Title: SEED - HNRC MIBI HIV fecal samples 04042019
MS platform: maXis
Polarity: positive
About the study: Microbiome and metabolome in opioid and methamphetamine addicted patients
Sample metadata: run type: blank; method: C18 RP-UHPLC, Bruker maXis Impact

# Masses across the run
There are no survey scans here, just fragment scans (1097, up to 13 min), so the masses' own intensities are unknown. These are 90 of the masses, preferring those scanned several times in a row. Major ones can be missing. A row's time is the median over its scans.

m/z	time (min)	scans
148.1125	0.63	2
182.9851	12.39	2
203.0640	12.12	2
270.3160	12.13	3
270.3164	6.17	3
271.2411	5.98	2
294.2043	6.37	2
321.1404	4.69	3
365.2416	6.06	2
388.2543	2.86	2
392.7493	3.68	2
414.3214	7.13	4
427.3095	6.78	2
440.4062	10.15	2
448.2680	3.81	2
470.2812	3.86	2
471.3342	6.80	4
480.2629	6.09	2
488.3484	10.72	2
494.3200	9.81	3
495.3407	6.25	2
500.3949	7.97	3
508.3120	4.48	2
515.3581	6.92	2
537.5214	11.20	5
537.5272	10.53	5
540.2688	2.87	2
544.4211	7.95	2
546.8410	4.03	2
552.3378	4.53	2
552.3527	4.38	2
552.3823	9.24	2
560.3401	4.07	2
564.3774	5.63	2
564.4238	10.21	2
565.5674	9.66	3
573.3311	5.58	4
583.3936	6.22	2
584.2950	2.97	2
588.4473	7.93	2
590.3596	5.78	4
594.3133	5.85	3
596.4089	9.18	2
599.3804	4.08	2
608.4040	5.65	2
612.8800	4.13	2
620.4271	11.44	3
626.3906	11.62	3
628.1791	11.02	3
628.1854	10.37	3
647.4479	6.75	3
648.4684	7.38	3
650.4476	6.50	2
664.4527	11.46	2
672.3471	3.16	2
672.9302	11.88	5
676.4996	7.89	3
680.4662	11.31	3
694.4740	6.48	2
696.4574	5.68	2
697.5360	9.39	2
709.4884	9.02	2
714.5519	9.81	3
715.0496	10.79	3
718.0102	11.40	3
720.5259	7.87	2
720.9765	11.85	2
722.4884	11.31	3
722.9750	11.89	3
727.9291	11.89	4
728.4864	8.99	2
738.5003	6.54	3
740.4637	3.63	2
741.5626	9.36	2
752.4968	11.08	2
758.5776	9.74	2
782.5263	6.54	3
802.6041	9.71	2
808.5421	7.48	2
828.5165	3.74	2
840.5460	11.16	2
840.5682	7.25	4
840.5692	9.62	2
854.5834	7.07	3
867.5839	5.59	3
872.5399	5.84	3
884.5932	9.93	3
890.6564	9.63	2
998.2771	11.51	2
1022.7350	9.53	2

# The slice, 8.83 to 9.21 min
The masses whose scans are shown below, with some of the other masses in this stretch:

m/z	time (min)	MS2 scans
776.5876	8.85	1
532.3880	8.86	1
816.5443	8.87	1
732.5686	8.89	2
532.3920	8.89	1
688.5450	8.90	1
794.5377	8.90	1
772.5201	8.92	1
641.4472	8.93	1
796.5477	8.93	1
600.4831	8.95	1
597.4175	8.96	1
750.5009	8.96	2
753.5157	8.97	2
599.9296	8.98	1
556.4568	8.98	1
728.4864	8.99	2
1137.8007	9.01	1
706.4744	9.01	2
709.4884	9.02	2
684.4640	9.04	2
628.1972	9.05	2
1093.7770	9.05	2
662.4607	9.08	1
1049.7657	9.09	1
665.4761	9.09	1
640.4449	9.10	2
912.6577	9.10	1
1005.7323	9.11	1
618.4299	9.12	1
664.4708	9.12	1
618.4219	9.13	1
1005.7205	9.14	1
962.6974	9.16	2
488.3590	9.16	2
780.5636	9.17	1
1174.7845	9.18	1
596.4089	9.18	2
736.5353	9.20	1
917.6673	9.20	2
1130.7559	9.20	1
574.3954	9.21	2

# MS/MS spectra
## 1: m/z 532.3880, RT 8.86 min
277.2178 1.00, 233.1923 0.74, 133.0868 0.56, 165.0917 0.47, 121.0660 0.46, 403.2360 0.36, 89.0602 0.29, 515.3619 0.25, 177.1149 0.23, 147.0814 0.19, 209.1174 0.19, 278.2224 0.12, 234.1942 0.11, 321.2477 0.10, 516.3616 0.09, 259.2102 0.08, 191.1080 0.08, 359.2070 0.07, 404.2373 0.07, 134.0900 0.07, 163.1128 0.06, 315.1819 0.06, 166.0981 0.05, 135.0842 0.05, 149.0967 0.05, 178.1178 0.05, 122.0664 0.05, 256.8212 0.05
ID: Composition C28H54NO8+; not identified further. (p = 1.00). Likely class: Benzene and substituted derivatives.
Annotated peaks: 515.3619 C28H51O8+ (loss of NH3) | 359.2070 C18H31O7+ (loss of C10H23NO) | 315.1819 C16H27O6+ | 277.2178 C18H29O2+ | 209.1174 C12H17O3+ | 191.1080 C12H15O2+ | 163.1128 C11H15O+ | 149.0967 C10H13O+ | 121.0660 C8H9O+

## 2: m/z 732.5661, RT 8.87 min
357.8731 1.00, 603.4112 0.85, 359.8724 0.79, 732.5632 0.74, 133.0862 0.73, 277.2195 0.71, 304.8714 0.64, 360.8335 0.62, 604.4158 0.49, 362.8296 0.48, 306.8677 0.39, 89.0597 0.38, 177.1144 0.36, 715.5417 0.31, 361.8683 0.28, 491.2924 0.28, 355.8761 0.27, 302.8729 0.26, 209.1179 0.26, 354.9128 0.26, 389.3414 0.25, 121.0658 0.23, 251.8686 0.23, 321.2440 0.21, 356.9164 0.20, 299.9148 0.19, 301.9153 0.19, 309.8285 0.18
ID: Ion formula probably C40H78NO10+. This scan alone may not settle the call. Much of the strong signal is not assigned to this ion.

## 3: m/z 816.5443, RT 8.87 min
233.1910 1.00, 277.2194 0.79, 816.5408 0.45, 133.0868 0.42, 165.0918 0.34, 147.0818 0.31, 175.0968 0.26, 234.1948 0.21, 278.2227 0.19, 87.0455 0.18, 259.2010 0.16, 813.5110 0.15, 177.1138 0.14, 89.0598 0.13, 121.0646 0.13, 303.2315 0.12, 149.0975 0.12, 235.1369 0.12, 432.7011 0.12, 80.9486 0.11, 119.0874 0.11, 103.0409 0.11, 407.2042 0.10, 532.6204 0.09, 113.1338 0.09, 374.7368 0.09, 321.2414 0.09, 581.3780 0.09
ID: Small ions: 89.0598 C4H9O2+.

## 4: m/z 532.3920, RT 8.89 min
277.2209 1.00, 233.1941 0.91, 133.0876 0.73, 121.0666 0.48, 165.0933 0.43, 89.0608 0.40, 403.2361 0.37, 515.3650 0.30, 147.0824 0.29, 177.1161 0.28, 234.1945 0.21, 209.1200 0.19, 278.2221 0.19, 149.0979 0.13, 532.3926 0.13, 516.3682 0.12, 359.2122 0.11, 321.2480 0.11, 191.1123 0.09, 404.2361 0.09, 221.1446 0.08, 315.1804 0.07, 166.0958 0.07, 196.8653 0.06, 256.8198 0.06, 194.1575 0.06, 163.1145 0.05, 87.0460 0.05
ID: Precursor loses NH3 to 515.3650. Small ions: 89.0608 C4H9O2+. Possible markers: 89.0608 (polyethylene glycol unit).

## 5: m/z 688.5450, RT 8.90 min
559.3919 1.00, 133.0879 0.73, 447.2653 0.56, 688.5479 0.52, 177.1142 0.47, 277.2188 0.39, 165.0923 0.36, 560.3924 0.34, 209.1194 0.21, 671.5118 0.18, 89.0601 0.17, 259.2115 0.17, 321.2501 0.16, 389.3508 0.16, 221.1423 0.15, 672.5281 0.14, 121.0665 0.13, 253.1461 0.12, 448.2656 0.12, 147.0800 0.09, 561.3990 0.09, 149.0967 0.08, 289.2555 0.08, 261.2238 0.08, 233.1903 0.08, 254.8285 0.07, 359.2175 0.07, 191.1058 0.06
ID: Small ions: 149.0967 C10H13O+, 89.0601 C4H9O2+. Possible markers: 89.0601 (polyethylene glycol unit).

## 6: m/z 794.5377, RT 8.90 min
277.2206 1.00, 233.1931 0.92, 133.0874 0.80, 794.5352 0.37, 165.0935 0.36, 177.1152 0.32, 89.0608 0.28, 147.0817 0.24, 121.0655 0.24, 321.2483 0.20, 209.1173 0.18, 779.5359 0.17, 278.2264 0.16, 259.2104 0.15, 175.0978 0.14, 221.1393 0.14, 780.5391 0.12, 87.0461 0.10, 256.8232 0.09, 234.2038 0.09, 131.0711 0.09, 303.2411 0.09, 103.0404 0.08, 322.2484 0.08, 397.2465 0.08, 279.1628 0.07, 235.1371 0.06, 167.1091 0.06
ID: Small ions: 121.0655 C8H9O+.

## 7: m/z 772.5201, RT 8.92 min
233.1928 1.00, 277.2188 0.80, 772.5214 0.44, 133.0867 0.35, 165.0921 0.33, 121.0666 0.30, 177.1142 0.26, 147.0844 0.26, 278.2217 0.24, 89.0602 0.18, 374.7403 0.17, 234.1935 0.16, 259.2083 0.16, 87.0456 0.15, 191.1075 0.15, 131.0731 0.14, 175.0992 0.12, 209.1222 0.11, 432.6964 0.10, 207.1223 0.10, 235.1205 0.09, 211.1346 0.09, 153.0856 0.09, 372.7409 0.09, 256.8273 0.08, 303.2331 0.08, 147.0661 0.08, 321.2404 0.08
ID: Small ions: 89.0602 C4H9O2+. Possible markers: 89.0602 (polyethylene glycol unit).

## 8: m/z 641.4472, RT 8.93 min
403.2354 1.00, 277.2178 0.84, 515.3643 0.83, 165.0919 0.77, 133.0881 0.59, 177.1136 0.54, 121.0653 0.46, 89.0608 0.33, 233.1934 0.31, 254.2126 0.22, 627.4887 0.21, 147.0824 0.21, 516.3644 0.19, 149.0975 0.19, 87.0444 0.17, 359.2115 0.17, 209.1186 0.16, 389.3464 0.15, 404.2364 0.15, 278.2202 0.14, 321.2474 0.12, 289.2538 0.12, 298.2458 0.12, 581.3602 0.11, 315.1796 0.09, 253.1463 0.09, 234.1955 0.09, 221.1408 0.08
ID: Small ions: 121.0653 C8H9O+, 89.0608 C4H9O2+, 87.0444 C4H7O2+. Possible markers: 89.0608 (polyethylene glycol unit).

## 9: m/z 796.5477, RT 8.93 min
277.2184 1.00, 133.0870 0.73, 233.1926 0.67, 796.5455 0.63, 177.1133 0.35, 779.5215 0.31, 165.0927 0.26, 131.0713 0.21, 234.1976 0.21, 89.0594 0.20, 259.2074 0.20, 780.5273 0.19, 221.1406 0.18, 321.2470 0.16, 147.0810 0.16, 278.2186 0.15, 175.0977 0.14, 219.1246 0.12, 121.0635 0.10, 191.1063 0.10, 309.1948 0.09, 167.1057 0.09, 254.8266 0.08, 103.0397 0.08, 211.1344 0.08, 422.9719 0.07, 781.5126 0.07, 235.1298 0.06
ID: Tentatively Triton X-100.13, CC(C)(C)CC(C)(C)c1ccc(OCCOCCOCCOCCOCCOCCOCCOCCOCCOCCOCCOCCOCCO)cc1 or a related isomer (C40H74O14, [M+NH4]+). (p = 0.52).
Chance of each structure for C40H74O14 [M+NH4]+: 0.33 Triton X-100.13, CC(C)(C)CC(C)(C)c1ccc(OCCOCCOCCOCCOCCOCCOCCOCCOCCOCCOCCOCCOCCO)cc1 | 0.11 CCCCCCCCc1ccc(OCCOCCOCCOCCOCCOCCOCCOCCOCCOCCOCCOCCOCCO)cc1 | 0.56 none of these
Annotated peaks: 796.5455 C40H78NO14+ (precursor) | 321.2470 C23H31N+• | 277.2184 C18H29O2+ | 259.2074 C18H27O+ | 219.1246 C13H17NO2+• | 211.1344 C12H19O3+ | 191.1063 C12H15O2+ | 103.0397 C4H7O3+ | 89.0594 C4H9O2+

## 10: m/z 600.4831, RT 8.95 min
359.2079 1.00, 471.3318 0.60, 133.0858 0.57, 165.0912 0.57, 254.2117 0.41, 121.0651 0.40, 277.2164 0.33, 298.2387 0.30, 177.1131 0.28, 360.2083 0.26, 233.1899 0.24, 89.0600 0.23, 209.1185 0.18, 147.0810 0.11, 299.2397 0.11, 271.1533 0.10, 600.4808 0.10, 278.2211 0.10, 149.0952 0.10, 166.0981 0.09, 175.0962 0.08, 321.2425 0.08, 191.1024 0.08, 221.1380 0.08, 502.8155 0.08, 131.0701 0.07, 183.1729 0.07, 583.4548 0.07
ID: Composition C34H66NO7+; not identified further. (p = 0.99). Likely class: Benzene and substituted derivatives.
Annotated peaks: 600.4808 C34H66NO7+ (precursor) | 583.4548 C34H63O7+ (loss of NH3) | 471.3318 C26H47O7+ (loss of C8H19N) | 359.2079 C18H31O7+ | 321.2425 C20H33O3+ | 298.2387 C17H32NO3+ | 277.2164 C18H29O2+ | 271.1533 C14H23O5+ | 254.2117 C15H28NO2+ | 233.1899 C16H25O+ | 209.1185 C12H17O3+ | 121.0651 C8H9O+

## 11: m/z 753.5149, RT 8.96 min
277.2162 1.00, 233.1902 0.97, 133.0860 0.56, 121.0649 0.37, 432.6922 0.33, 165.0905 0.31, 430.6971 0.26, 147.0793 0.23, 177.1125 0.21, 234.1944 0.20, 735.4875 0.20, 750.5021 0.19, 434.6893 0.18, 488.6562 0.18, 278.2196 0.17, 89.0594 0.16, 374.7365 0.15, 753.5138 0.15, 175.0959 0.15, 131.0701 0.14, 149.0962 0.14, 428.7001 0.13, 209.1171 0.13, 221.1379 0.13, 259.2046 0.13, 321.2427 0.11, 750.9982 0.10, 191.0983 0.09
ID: Small ions: 89.0594 C4H9O2+. Possible markers: 89.0594 (polyethylene glycol unit).

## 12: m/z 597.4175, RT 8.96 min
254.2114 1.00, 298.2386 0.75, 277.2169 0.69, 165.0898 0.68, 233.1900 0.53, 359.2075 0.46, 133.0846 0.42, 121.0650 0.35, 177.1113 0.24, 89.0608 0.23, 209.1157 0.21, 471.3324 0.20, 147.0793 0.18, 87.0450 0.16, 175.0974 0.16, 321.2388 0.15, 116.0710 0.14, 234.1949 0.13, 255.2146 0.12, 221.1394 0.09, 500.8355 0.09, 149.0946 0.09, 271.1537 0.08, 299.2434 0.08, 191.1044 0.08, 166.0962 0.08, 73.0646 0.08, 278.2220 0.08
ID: Small ions: 116.0710 C5H10NO2+, 89.0608 C4H9O2+, 87.0450 C4H7O2+. Possible markers: 89.0608 (polyethylene glycol unit).

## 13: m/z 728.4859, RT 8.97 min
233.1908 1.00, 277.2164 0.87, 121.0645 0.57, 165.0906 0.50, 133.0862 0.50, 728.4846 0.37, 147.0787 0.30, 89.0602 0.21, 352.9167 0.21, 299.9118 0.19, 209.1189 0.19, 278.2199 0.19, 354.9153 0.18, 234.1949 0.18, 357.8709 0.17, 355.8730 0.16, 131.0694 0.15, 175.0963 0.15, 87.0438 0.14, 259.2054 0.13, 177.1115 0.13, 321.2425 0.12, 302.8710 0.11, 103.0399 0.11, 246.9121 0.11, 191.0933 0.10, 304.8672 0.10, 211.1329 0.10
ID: Small ions: 103.0399 C4H7O3+, 89.0602 C4H9O2+, 87.0438 C4H7O2+. Possible markers: 89.0602 (polyethylene glycol unit).

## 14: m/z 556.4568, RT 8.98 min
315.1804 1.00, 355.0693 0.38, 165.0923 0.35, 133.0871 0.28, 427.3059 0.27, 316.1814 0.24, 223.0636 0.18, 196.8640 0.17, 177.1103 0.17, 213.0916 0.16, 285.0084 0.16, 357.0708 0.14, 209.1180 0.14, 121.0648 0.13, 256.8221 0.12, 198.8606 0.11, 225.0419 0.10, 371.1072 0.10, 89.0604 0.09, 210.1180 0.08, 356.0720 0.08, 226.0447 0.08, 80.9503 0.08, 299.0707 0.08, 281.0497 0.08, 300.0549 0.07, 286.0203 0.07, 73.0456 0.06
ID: Ion formula probably C32H62NO6+. (p = 0.58).
Annotated peaks: 427.3059 C24H43O6+ (loss of C8H19N) | 315.1804 C16H27O6+ | 213.0916 C14H13O2+ | 209.1180 C12H17O3+ | 121.0648 C8H9O+

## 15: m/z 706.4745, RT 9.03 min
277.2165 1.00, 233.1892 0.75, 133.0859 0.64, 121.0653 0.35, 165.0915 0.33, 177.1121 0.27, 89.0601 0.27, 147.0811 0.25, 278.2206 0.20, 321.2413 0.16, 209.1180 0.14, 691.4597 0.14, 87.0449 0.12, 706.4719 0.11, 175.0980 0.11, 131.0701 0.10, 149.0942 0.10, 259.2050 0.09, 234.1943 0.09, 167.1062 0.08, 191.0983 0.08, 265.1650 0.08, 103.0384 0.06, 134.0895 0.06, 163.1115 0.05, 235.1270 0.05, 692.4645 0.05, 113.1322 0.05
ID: C36H68NO12+; most likely C36H64O12 as [M+NH4]+. No structure assigned. (p = 0.93).
Chance of each structure for C36H64O12 [M+NH4]+: 0.20 CCCCCCCCc1ccc(OCCOCCOCCOCCOCCOCCOCCOCCOCCOCCOC(C)=O)cc1 | 0.13 CC(=O)OCCOCCOCCOCCOCCOCCOCCOCCOCCOCCOc1ccc(C(C)(C)CC(C)(C)C)cc1 (in silico) | 0.67 none of these
Annotated peaks: 706.4719 C36H68NO12+ (precursor) | 321.2413 C20H33O3+ | 277.2165 C18H29O2+ | 265.1650 C12H25O6+ | 259.2050 C18H27O+ | 233.1892 C16H25O+ | 209.1180 C12H17O3+ | 167.1062 C10H15O2+ | 163.1115 C11H15O+ | 121.0653 C8H9O+ | 113.1322 C8H17+ | 103.0384 C4H7O3+ | 89.0601 C4H9O2+ | 87.0449 C4H7O2+

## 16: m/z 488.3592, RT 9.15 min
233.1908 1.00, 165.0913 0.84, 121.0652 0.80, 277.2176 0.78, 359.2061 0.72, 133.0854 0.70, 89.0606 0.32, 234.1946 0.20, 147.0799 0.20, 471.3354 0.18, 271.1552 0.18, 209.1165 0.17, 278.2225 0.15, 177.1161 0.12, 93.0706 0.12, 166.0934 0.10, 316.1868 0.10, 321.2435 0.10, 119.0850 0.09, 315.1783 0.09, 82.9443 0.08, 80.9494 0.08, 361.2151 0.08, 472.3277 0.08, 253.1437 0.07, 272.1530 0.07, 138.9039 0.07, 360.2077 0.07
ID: Tentatively CC(C)(C)CC(C)(C)c1ccc(OCCOCCOCCOCCOCCOCCO)cc1 or a related isomer (C26H46O7, [M+NH4]+). (p = 0.52). Likely class: Benzene and substituted derivatives.
Chance of each structure for C26H46O7 [M+NH4]+: 0.41 CC(C)(C)CC(C)(C)c1ccc(OCCOCCOCCOCCOCCOCCO)cc1 | 0.59 none of these
Annotated peaks: 472.3277 C25H46NO7+ (loss of CH4) | 471.3354 C26H47O7+ (loss of NH3) | 359.2061 C18H31O7+ (loss of C8H19N) | 271.1552 C14H23O5+ | 253.1437 C14H21O4+ | 233.1908 C16H25O+ | 209.1165 C12H17O3+ | 121.0652 C8H9O+ | 119.0850 C9H11+ | 93.0706 C7H9+

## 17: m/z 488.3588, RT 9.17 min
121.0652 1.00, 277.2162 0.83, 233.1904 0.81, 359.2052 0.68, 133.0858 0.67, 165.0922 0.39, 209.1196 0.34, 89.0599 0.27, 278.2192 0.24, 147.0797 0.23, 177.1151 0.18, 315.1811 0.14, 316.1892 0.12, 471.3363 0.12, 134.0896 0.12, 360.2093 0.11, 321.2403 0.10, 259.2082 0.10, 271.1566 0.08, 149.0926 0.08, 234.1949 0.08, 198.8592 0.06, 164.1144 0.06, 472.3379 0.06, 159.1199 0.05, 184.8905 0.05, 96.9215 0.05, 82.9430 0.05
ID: Composition C26H50NO7+; not identified further. (p = 1.00). Likely class: Benzene and substituted derivatives.
Annotated peaks: 359.2052 C18H31O7+ (loss of C8H19N) | 315.1811 C16H27O6+ (loss of C10H23NO) | 233.1904 C16H25O+ | 209.1196 C15H15N+• | 121.0652 C8H9O+

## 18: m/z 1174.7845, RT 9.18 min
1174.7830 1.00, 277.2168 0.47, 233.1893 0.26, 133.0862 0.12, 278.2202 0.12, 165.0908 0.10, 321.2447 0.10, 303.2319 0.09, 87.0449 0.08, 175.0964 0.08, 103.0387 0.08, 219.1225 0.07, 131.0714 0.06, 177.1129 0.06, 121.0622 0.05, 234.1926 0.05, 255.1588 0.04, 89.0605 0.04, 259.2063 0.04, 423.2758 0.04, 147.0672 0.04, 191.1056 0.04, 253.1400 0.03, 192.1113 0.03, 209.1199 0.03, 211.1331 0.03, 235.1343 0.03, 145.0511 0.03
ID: Small ions: 103.0387 C4H7O3+, 89.0605 C4H9O2+, 87.0449 C4H7O2+.

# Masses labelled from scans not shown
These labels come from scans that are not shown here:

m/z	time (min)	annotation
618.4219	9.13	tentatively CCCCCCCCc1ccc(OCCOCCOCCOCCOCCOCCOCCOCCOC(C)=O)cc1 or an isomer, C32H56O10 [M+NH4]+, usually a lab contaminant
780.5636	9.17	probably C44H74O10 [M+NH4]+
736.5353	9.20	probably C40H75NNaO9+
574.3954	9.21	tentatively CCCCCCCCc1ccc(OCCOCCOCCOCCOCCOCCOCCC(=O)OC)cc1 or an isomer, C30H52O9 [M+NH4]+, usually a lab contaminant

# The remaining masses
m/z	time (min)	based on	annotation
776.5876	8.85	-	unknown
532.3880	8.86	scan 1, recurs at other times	C28H54NO8+ (perhaps background, or a peak's tail)
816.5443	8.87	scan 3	unknown
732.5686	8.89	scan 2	tentatively C40H78NO10+ (the spectrum may be mixed)
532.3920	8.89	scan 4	unknown
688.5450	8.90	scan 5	unknown
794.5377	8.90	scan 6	unknown
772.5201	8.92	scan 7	unknown
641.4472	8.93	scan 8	unknown
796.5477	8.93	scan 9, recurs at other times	tentatively Triton X-100.13 or an isomer, C40H74O14 [M+NH4]+, usually a lab contaminant (perhaps background, or a peak's tail)
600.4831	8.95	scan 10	C34H66NO7+
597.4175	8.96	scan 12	unknown
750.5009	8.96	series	likely a PEG-type polymer or detergent, in a series 44.026 Da apart in neutral mass
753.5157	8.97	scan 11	unknown
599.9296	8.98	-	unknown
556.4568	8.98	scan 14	tentatively C32H62NO6+
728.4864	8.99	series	likely a PEG-type polymer or detergent, in a series 44.026 Da apart in neutral mass
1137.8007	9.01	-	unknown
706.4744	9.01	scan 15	probably C36H64O12 [M+NH4]+, in a PEG-type series, so probably a contaminant
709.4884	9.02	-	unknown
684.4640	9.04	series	likely a PEG-type polymer or detergent, in a series 44.026 Da apart in neutral mass
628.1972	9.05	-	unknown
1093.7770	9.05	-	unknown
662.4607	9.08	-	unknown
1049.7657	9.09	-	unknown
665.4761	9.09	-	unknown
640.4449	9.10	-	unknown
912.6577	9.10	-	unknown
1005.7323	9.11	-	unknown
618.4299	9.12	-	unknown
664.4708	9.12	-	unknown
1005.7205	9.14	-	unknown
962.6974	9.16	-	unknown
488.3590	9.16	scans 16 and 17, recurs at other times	tentatively CC(C)(C)CC(C)(C)c1ccc(OCCOCCOCCOCCOCCOCCO)cc1 or an isomer, C26H46O7 [M+NH4]+, usually a lab contaminant (perhaps background, or a peak's tail)
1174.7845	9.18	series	likely a PEG-type polymer or detergent, in a series 44.026 Da apart in neutral mass
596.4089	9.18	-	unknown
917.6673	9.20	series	likely a PEG-type polymer or detergent, in a series 44.026 Da apart in neutral mass
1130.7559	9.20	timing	probably [2M+NH4]+ of the molecule that gives 574.3954 (C30H52O9), usually a lab contaminant

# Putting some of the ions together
- At 9.21 min, 2 masses probably come from one molecule, tentatively CCCCCCCCc1ccc(OCCOCCOCCOCCOCCOCCOCCC(=O)OC)cc1 or an isomer (C30H52O9), usually a lab contaminant: 574.3954 [M+NH4]+ and 1130.7559 [2M+NH4]+.